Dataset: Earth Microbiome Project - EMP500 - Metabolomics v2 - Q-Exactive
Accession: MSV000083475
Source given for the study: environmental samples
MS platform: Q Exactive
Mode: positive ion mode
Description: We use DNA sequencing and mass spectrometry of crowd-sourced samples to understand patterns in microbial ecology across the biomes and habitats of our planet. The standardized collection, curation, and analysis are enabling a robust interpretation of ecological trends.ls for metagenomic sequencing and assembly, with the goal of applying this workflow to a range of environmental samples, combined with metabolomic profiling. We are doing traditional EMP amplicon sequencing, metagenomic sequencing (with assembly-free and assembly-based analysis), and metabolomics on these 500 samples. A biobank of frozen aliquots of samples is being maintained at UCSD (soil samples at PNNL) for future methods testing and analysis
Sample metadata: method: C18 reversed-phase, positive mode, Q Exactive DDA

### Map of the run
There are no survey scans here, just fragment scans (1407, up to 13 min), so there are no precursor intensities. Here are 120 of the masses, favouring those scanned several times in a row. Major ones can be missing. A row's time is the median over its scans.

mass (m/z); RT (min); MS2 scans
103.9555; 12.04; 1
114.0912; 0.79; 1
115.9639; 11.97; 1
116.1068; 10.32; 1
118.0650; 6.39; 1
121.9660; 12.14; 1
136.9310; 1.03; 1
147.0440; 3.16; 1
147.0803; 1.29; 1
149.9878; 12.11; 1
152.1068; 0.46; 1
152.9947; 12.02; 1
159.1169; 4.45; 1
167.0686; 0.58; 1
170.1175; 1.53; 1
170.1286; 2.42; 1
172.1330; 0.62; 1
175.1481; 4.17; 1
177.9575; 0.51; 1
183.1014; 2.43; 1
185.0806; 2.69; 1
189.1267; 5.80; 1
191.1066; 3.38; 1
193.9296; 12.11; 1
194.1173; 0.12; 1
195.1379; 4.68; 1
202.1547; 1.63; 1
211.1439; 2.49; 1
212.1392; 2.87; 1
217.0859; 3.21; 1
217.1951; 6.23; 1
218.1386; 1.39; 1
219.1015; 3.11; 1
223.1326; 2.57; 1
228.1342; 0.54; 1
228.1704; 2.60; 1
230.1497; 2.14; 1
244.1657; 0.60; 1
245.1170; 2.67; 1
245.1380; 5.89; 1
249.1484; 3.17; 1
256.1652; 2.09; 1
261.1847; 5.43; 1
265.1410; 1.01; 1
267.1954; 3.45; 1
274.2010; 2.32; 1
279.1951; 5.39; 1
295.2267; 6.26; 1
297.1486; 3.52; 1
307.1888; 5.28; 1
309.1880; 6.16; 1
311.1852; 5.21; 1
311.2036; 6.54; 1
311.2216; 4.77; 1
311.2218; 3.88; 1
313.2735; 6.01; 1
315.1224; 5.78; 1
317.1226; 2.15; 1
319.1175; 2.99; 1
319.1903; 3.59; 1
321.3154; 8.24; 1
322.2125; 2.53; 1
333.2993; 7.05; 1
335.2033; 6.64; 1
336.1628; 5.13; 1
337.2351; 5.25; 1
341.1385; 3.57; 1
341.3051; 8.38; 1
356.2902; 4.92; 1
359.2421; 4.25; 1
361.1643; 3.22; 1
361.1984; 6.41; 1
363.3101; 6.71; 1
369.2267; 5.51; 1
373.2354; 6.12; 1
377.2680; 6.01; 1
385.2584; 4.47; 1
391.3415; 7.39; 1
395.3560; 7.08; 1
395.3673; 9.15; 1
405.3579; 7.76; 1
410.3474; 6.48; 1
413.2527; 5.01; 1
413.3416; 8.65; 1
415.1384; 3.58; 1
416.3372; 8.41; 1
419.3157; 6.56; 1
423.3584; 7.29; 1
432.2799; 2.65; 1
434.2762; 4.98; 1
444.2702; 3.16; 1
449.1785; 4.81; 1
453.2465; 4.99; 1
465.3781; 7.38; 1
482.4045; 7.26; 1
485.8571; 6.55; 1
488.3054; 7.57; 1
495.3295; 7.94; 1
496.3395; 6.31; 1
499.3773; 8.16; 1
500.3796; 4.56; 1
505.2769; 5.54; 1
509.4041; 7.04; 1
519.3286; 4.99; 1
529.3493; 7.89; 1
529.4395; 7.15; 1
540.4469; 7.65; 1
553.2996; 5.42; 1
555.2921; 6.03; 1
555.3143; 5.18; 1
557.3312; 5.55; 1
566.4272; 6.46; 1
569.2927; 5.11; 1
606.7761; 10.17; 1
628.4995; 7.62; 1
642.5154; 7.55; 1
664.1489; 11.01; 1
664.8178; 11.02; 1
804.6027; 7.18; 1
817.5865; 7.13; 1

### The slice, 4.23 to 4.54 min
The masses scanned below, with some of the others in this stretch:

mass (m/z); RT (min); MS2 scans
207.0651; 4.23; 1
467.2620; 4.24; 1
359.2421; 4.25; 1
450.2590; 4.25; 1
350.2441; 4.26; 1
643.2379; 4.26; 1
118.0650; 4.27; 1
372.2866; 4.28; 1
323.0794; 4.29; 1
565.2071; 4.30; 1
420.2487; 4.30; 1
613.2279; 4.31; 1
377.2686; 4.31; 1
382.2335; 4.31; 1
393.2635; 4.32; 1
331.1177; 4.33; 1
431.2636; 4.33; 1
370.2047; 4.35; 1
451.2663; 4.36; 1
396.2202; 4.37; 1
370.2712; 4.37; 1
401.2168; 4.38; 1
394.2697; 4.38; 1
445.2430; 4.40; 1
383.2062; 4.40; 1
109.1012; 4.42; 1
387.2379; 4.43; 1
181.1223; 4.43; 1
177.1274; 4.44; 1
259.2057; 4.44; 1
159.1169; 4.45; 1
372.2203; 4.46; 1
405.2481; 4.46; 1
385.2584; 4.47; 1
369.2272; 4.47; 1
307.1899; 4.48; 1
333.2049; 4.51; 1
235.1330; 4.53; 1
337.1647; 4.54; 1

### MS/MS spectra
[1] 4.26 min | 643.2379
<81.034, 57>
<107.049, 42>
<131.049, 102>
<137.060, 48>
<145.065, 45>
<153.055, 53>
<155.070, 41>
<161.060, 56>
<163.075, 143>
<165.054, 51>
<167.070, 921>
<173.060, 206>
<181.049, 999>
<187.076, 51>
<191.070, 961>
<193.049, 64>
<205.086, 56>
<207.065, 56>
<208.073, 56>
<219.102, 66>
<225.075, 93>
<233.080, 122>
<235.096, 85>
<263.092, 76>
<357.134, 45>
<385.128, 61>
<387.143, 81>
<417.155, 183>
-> C33H38O13, seen as [M+H]+. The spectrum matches HDPP-syringaresinol, COc1cc(C(=O)C(CO)Oc2c(OC)cc(C3OCC4C(c5cc(OC)c(O)c(OC)c5)OCC34)cc2OC)cc(OC)c1O (MSI level 2).
Fragment ions: m/z 417.155 C22H25O8+ | m/z 385.128 C21H21O7+ | m/z 357.134 C20H21O6+ | m/z 263.092 C14H15O5+ | m/z 235.096 C13H15O4+ | m/z 233.080 C13H13O4+ | m/z 225.075 C11H13O5+ (piece *C(CO)C(=O)c1cc(OC)c(O)c(OC)c1) | m/z 219.102 C13H15O3+ | m/z 207.065 C11H11O4+ | m/z 205.086 C12H13O3+ | m/z 191.070 C11H11O3+ | m/z 187.076 C12H11O2+ | m/z 181.049 C9H9O4+ (piece *C(=O)c1cc(OC)c(O)c(OC)c1) | m/z 173.060 C11H9O2+ | m/z 167.070 C9H11O3+ | m/z 165.054 C9H9O3+ | m/z 163.075 C10H11O2+ | m/z 161.060 C10H9O2+ | m/z 155.070 C8H11O3+ (piece *c1cc(OC)c(O)c(OC)c1) | m/z 153.055 C8H9O3+ (piece *c1cc(OC)c(O)c(OC)c1) | m/z 145.065 C10H9O+ | m/z 137.060 C8H9O2+ | m/z 131.049 C9H7O+ | m/z 107.049 C7H7O+ | m/z 81.034 C5H5O+

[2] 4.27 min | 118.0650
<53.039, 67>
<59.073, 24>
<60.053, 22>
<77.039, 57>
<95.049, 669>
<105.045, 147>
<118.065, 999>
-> Ion formula probably C8H8N+.

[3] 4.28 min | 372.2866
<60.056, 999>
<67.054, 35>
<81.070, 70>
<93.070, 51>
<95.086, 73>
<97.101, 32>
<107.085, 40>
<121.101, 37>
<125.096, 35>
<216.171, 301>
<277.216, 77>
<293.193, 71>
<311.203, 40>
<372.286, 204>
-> Candidate ion formulas, none certain: C19H38N3O4+, score 0.55. If right, neutral C19H37N3O4, [M+H]+. Assuming C19H38N3O4+: assigned product ions: 277.216 C18H29O2+, 216.171 C10H22N3O2+, 95.086 C7H11+, 93.070 C7H9+, 81.070 C6H9+. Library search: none.

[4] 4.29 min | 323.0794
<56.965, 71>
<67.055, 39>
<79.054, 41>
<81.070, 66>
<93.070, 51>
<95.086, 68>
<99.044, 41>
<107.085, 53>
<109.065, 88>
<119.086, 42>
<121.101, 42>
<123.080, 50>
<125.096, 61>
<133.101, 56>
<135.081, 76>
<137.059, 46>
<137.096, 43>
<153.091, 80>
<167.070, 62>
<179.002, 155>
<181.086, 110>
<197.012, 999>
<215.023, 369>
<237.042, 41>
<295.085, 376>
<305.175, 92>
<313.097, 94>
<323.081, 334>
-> Likely metal adduct ion. This scan alone may not settle the call.

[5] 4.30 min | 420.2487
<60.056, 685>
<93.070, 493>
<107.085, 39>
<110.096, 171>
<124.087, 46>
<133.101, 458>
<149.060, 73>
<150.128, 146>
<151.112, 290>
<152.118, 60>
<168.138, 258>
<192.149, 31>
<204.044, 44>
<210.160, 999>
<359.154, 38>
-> Candidate ion formulas, none certain: C22H34N3O5+, score 0.60. If right, neutral C22H33N3O5, [M+H]+. Assuming C22H34N3O5+: peaks explained: 210.160 C11H20N3O+, 168.138 C10H18NO+, 152.118 C8H14N3+, 151.112 C10H15O+, 150.128 C10H16N+, 149.060 C9H9O2+, 133.101 C10H13+, 124.087 C6H10N3+, 110.096 C7H12N+, 93.070 C7H9+. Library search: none.

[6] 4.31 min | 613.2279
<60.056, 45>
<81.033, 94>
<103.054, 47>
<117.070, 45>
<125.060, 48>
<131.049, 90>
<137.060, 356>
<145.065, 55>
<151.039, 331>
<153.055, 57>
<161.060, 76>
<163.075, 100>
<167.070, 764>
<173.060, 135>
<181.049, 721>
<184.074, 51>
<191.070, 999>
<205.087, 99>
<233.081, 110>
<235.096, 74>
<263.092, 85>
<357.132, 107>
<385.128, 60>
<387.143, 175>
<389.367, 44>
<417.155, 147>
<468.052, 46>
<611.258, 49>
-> Level 3: related to the [M+H]+ ion of HDPP-syringaresinol, COc1cc(C(=O)C(CO)Oc2c(OC)cc(C3OCC4C(c5cc(OC)c(O)c(OC)c5)OCC34)cc2OC)cc(OC)c1O, with -CH2O (-30.0106 Da). Formula C32H36O12, [M+H]+. The link is tentative.
Fragment ions: m/z 417.155 C22H25O8+ | m/z 387.143 C21H23O7+ | m/z 385.128 C21H21O7+ | m/z 357.132 C20H21O6+ | m/z 263.092 C14H15O5+ | m/z 235.096 C13H15O4+ | m/z 233.081 C13H13O4+ | m/z 205.087 C12H13O3+ | m/z 191.070 C11H11O3+ | m/z 181.049 C9H9O4+ | m/z 173.060 C11H9O2+ | m/z 167.070 C9H11O3+ | m/z 163.075 C10H11O2+ | m/z 161.060 C10H9O2+ | m/z 153.055 C8H9O3+ | m/z 151.039 C8H7O3+ | m/z 145.065 C10H9O+ | m/z 137.060 C8H9O2+ | m/z 131.049 C9H7O+ | m/z 125.060 C7H9O2+ | m/z 103.054 C8H7+ | m/z 81.033 C5H5O+

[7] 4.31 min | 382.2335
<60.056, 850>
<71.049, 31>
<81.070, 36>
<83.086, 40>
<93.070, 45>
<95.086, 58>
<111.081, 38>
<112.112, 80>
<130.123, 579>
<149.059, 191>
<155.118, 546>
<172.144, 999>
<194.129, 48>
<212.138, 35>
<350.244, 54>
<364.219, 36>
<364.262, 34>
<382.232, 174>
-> Level 4: C19H31N3O5 | [M+H]+.
Fragment ions: m/z 382.232 C19H32N3O5+ precursor | m/z 194.129 C10H16N3O+ | m/z 172.144 C8H18N3O+ | m/z 155.118 C8H15N2O+ | m/z 149.059 C9H9O2+ | m/z 130.123 C7H16NO+ | m/z 112.112 C7H14N+ | m/z 95.086 C7H11+ | m/z 93.070 C7H9+

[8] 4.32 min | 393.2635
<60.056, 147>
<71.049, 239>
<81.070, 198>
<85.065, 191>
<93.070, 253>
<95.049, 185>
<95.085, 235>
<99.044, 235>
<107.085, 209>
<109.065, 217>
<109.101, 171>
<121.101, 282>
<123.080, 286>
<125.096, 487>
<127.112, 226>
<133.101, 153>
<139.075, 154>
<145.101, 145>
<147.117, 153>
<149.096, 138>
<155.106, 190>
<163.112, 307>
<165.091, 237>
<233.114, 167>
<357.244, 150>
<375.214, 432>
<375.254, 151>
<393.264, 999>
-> Likely formula C23H36O5 ([M+H]+, ion C23H37O5+).
Fragment ions: m/z 393.264 C23H37O5+ precursor | m/z 375.254 C23H35O4+ (loss of H2O) | m/z 165.091 C10H13O2+ | m/z 163.112 C11H15O+ | m/z 155.106 C9H15O2+ | m/z 149.096 C10H13O+ | m/z 147.117 C11H15+ | m/z 145.101 C11H13+ | m/z 139.075 C8H11O2+ | m/z 133.101 C10H13+ | m/z 127.112 C8H15O+ | m/z 125.096 C8H13O+ | m/z 123.080 C8H11O+ | m/z 121.101 C9H13+ | m/z 109.101 C8H13+ | m/z 109.065 C7H9O+ | m/z 107.085 C8H11+ | m/z 99.044 C5H7O2+ | m/z 95.085 C7H11+ | m/z 95.049 C6H7O+ | m/z 93.070 C7H9+ | m/z 85.065 C5H9O+ | m/z 81.070 C6H9+ | m/z 71.049 C4H7O+

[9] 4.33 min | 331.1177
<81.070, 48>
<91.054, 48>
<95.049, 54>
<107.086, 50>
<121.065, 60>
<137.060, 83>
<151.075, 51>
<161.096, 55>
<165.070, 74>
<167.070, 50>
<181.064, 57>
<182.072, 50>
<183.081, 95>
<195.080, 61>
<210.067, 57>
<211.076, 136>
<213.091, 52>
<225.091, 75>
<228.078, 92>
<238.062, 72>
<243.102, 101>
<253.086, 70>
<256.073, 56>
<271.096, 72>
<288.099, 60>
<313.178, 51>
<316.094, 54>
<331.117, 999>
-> Ion formula C18H19O6+; adduct and structure open.
Fragment ions: m/z 331.117 C18H19O6+ precursor | m/z 316.094 C17H16O6+• | m/z 288.099 C16H16O5+• | m/z 271.096 C16H15O4+ (loss of C2H4O2) | m/z 256.073 C15H12O4+• | m/z 253.086 C16H13O3+ (loss of C2H6O3) | m/z 243.102 C15H15O3+ (loss of C3H4O3) | m/z 238.062 C15H10O3+• | m/z 228.078 C14H12O3+• | m/z 225.091 C15H13O2+ | m/z 213.091 C14H13O2+ | m/z 210.067 C14H10O2+• | m/z 195.080 C14H11O+ | m/z 183.081 C13H11O+ | m/z 182.072 C13H10O+• | m/z 181.064 C13H9O+ | m/z 167.070 C9H11O3+ | m/z 165.070 C13H9+ | m/z 161.096 C11H13O+ | m/z 151.075 C9H11O2+ | m/z 137.060 C8H9O2+ | m/z 121.065 C8H9O+ | m/z 107.086 C8H11+ | m/z 95.049 C6H7O+ | m/z 91.054 C7H7+ | m/z 81.070 C6H9+

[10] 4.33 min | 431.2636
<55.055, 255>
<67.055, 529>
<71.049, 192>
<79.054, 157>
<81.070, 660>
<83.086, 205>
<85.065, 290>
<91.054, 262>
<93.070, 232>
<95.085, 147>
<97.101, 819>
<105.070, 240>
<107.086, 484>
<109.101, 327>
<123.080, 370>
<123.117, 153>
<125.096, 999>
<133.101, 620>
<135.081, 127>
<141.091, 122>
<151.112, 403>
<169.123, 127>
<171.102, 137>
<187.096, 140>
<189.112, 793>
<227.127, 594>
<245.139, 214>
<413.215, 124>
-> Ion formula probably C22H39O8+.
Fragment ions: m/z 227.127 C12H19O4+ | m/z 189.112 C9H17O4+ | m/z 187.096 C9H15O4+ | m/z 171.102 C9H15O3+ | m/z 169.123 C10H17O2+ | m/z 151.112 C10H15O+ | m/z 141.091 C8H13O2+ | m/z 135.081 C9H11O+ | m/z 133.101 C10H13+ | m/z 125.096 C8H13O+ | m/z 123.117 C9H15+ | m/z 123.080 C8H11O+ | m/z 109.101 C8H13+ | m/z 107.086 C8H11+ | m/z 105.070 C8H9+ | m/z 97.101 C7H13+ | m/z 95.085 C7H11+ | m/z 93.070 C7H9+ | m/z 91.054 C7H7+ | m/z 85.065 C5H9O+ | m/z 83.086 C6H11+ | m/z 81.070 C6H9+ | m/z 79.054 C6H7+ | m/z 71.049 C4H7O+ | m/z 67.055 C5H7+ | m/z 55.055 C4H7+

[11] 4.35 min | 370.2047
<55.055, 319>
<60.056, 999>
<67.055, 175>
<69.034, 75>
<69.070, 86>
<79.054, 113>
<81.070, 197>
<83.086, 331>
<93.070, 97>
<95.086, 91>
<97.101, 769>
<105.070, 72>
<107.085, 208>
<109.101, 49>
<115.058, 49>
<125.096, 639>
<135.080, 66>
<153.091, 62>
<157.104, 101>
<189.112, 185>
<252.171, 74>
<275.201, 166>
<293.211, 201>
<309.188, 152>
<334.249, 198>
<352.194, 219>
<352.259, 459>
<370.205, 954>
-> Ion formula probably C19H32NO4S+.
Fragment ions: m/z 370.205 C19H32NO4S+ precursor | m/z 352.194 C19H30NO3S+ (loss of H2O) | m/z 309.188 C18H29O2S+ (loss of CH3NO2) | m/z 293.211 C18H29O3+ (loss of CH3NOS) | m/z 275.201 C18H27O2+ (loss of CH5NO2S) | m/z 189.112 C9H17O4+ | m/z 157.104 C9H17S+ | m/z 153.091 C9H13O2+ | m/z 135.080 C9H11O+ | m/z 125.096 C8H13O+ | m/z 115.058 C6H11S+ | m/z 109.101 C8H13+ | m/z 107.085 C8H11+ | m/z 105.070 C8H9+ | m/z 97.101 C7H13+ | m/z 95.086 C7H11+ | m/z 93.070 C7H9+ | m/z 83.086 C6H11+ | m/z 81.070 C6H9+ | m/z 79.054 C6H7+ | m/z 69.070 C5H9+ | m/z 69.034 C4H5O+ | m/z 67.055 C5H7+ | m/z 55.055 C4H7+

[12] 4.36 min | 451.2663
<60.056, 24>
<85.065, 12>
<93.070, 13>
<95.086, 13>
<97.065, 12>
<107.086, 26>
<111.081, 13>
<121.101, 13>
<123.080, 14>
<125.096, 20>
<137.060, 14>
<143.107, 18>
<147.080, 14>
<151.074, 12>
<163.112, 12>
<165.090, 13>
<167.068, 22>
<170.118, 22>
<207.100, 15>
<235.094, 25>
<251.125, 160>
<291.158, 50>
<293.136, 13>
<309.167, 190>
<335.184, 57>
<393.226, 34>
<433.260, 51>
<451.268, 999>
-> Likely formula C23H40O7 ([M+Na]+, ion C23H40NaO7+). This scan alone may not settle the call.
Fragment ions: m/z 451.268 C23H40NaO7+ precursor | m/z 335.184 C17H28NaO5+ | m/z 309.167 C15H26NaO5+ | m/z 293.136 C14H22NaO5+ | m/z 251.125 C12H20NaO4+ | m/z 235.094 C11H16NaO4+ | m/z 207.100 C10H16NaO3+ | m/z 167.068 C7H12NaO3+ | m/z 165.090 C10H13O2+ | m/z 163.112 C11H15O+ | m/z 147.080 C10H11O+ | m/z 143.107 C8H15O2+ | m/z 137.060 C8H9O2+ | m/z 125.096 C8H13O+ | m/z 123.080 C8H11O+ | m/z 121.101 C9H13+ | m/z 111.081 C7H11O+ | m/z 107.086 C8H11+ | m/z 97.065 C6H9O+ | m/z 95.086 C7H11+ | m/z 93.070 C7H9+ | m/z 85.065 C5H9O+

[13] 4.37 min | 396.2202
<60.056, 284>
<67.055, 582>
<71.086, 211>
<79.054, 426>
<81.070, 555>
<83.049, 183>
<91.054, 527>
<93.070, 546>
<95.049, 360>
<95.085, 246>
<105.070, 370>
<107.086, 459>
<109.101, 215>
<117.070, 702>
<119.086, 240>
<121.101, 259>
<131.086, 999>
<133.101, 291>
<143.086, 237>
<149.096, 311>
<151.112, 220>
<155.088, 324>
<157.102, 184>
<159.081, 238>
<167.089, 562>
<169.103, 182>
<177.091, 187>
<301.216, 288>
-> Ion formula probably C21H34NO4S+.
Fragment ions: m/z 301.216 C20H29O2+ (loss of CH5NO2S) | m/z 177.091 C11H13O2+ | m/z 167.089 C10H15S+ | m/z 159.081 C11H11O+ | m/z 157.102 C12H13+ | m/z 155.088 C9H15S+ | m/z 151.112 C10H15O+ | m/z 149.096 C10H13O+ | m/z 143.086 C11H11+ | m/z 133.101 C10H13+ | m/z 131.086 C10H11+ | m/z 121.101 C9H13+ | m/z 119.086 C9H11+ | m/z 117.070 C9H9+ | m/z 109.101 C8H13+ | m/z 107.086 C8H11+ | m/z 105.070 C8H9+ | m/z 95.085 C7H11+ | m/z 95.049 C6H7O+ | m/z 93.070 C7H9+ | m/z 91.054 C7H7+ | m/z 83.049 C5H7O+ | m/z 81.070 C6H9+ | m/z 79.054 C6H7+ | m/z 71.086 C5H11+ | m/z 67.055 C5H7+

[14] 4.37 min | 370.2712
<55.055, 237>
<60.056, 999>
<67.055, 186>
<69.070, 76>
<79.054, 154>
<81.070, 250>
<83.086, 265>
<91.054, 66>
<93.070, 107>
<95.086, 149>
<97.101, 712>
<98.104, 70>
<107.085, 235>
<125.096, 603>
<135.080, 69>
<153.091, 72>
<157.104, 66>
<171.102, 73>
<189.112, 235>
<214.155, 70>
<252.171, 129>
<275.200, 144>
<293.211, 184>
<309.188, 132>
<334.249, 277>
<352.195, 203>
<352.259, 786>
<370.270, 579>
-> Ion formula probably C19H36N3O4+.
Fragment ions: m/z 370.270 C19H36N3O4+ precursor | m/z 352.259 C19H34N3O3+ (loss of H2O) | m/z 334.249 C19H32N3O2+ (loss of 2 H2O) | m/z 293.211 C18H29O3+ (loss of CH7N3O) | m/z 275.200 C18H27O2+ | m/z 252.171 C13H22N3O2+ | m/z 214.155 C10H20N3O2+ | m/z 189.112 C9H17O4+ | m/z 171.102 C9H15O3+ | m/z 153.091 C9H13O2+ | m/z 135.080 C9H11O+ | m/z 125.096 C8H13O+ | m/z 107.085 C8H11+ | m/z 97.101 C7H13+ | m/z 95.086 C7H11+ | m/z 93.070 C7H9+ | m/z 91.054 C7H7+ | m/z 83.086 C6H11+ | m/z 81.070 C6H9+ | m/z 79.054 C6H7+ | m/z 69.070 C5H9+ | m/z 67.055 C5H7+ | m/z 55.055 C4H7+

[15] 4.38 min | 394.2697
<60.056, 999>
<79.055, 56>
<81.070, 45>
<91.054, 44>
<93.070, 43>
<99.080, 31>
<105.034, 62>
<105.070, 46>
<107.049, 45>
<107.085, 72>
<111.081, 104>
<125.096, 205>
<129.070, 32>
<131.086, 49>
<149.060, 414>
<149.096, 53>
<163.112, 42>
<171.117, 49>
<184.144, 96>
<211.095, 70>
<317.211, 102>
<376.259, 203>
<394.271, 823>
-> Ion formula probably C21H36N3O4+.
Fragment ions: m/z 394.271 C21H36N3O4+ precursor | m/z 376.259 C21H34N3O3+ (loss of H2O) | m/z 317.211 C20H29O3+ (loss of CH7N3O) | m/z 211.095 C11H15O4+ | m/z 184.144 C9H18N3O+ | m/z 171.117 C13H15+ | m/z 163.112 C11H15O+ | m/z 149.096 C10H13O+ | m/z 149.060 C9H9O2+ | m/z 131.086 C10H11+ | m/z 125.096 C8H13O+ | m/z 111.081 C7H11O+ | m/z 107.085 C8H11+ | m/z 107.049 C7H7O+ | m/z 105.070 C8H9+ | m/z 105.034 C7H5O+ | m/z 93.070 C7H9+ | m/z 91.054 C7H7+ | m/z 81.070 C6H9+ | m/z 79.055 C6H7+

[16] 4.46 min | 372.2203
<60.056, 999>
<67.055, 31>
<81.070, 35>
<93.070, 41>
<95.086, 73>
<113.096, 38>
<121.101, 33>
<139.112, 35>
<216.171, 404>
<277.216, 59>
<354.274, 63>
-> Ion formula probably C19H34NO4S+. Another ion of the same compound would help confirm this.
Fragment ions: m/z 277.216 C18H29O2+ (loss of CH5NO2S) | m/z 95.086 C7H11+ | m/z 93.070 C7H9+

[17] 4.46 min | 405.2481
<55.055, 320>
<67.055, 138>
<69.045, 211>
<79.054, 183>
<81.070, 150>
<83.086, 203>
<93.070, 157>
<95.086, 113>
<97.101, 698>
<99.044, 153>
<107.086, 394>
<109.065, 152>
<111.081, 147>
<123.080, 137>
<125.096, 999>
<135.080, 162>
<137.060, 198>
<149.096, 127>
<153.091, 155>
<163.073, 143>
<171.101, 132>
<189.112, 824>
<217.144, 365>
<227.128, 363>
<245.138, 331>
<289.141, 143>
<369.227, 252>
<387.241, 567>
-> Ion formula probably C20H37O8+.
Fragment ions: m/z 369.227 C20H33O6+ (loss of 2 H2O) | m/z 245.138 C12H21O5+ | m/z 227.128 C12H19O4+ | m/z 217.144 C11H21O4+ | m/z 189.112 C9H17O4+ | m/z 171.101 C9H15O3+ | m/z 153.091 C9H13O2+ | m/z 149.096 C10H13O+ | m/z 137.060 C8H9O2+ | m/z 135.080 C9H11O+ | m/z 125.096 C8H13O+ | m/z 123.080 C8H11O+ | m/z 111.081 C7H11O+ | m/z 109.065 C7H9O+ | m/z 107.086 C8H11+ | m/z 99.044 C5H7O2+ | m/z 97.101 C7H13+ | m/z 95.086 C7H11+ | m/z 93.070 C7H9+ | m/z 83.086 C6H11+ | m/z 81.070 C6H9+ | m/z 79.054 C6H7+ | m/z 67.055 C5H7+ | m/z 55.055 C4H7+

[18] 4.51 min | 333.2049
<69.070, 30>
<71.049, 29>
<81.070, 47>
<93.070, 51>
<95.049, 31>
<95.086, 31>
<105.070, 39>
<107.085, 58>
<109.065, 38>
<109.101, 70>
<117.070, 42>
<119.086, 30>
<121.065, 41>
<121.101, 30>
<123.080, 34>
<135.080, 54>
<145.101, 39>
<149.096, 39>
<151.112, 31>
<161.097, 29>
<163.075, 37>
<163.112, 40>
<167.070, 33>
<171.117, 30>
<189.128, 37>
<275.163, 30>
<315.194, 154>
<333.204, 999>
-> Ion formula probably C20H29O4+.
Fragment ions: m/z 333.204 C20H29O4+ precursor | m/z 189.128 C13H17O+ | m/z 171.117 C13H15+ | m/z 167.070 C9H11O3+ | m/z 163.112 C11H15O+ | m/z 163.075 C10H11O2+ | m/z 151.112 C10H15O+ | m/z 149.096 C10H13O+ | m/z 145.101 C11H13+ | m/z 135.080 C9H11O+ | m/z 123.080 C8H11O+ | m/z 121.101 C9H13+ | m/z 121.065 C8H9O+ | m/z 119.086 C9H11+ | m/z 117.070 C9H9+ | m/z 109.101 C8H13+ | m/z 109.065 C7H9O+ | m/z 107.085 C8H11+ | m/z 105.070 C8H9+ | m/z 95.086 C7H11+ | m/z 95.049 C6H7O+ | m/z 93.070 C7H9+ | m/z 81.070 C6H9+ | m/z 71.049 C4H7O+ | m/z 69.070 C5H9+

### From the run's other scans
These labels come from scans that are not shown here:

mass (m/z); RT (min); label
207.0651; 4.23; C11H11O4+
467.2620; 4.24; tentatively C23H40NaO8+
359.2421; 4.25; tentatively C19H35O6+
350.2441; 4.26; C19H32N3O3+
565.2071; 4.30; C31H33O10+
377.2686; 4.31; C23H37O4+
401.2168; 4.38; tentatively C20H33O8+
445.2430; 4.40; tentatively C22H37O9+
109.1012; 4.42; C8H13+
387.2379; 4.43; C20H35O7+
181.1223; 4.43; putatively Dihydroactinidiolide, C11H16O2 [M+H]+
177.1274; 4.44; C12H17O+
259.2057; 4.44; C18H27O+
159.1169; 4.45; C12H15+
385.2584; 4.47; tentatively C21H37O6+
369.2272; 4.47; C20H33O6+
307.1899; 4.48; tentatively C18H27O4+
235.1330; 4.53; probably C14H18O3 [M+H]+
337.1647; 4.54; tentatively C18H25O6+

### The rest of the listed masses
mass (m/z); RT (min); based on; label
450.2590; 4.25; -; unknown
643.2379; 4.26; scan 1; putatively HDPP-syringaresinol, C33H38O13 [M+H]+
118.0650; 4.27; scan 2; tentatively C8H8N+
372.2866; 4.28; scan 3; unknown
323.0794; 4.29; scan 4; probably a metal adduct ion
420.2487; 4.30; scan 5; unknown
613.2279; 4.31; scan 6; probably C32H36O12 [M+H]+
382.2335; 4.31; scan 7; probably C19H31N3O5 [M+H]+
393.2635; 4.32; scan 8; probably C23H36O5 [M+H]+
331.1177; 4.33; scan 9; C18H19O6+
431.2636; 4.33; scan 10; tentatively C22H39O8+
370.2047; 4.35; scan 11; tentatively C19H32NO4S+
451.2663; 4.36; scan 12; probably C23H40O7 [M+Na]+
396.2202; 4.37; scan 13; tentatively C21H34NO4S+
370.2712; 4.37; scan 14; tentatively C19H36N3O4+
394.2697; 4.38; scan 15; tentatively C21H36N3O4+
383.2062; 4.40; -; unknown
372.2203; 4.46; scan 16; tentatively C19H34NO4S+
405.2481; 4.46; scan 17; tentatively C20H37O8+
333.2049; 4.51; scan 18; tentatively C20H29O4+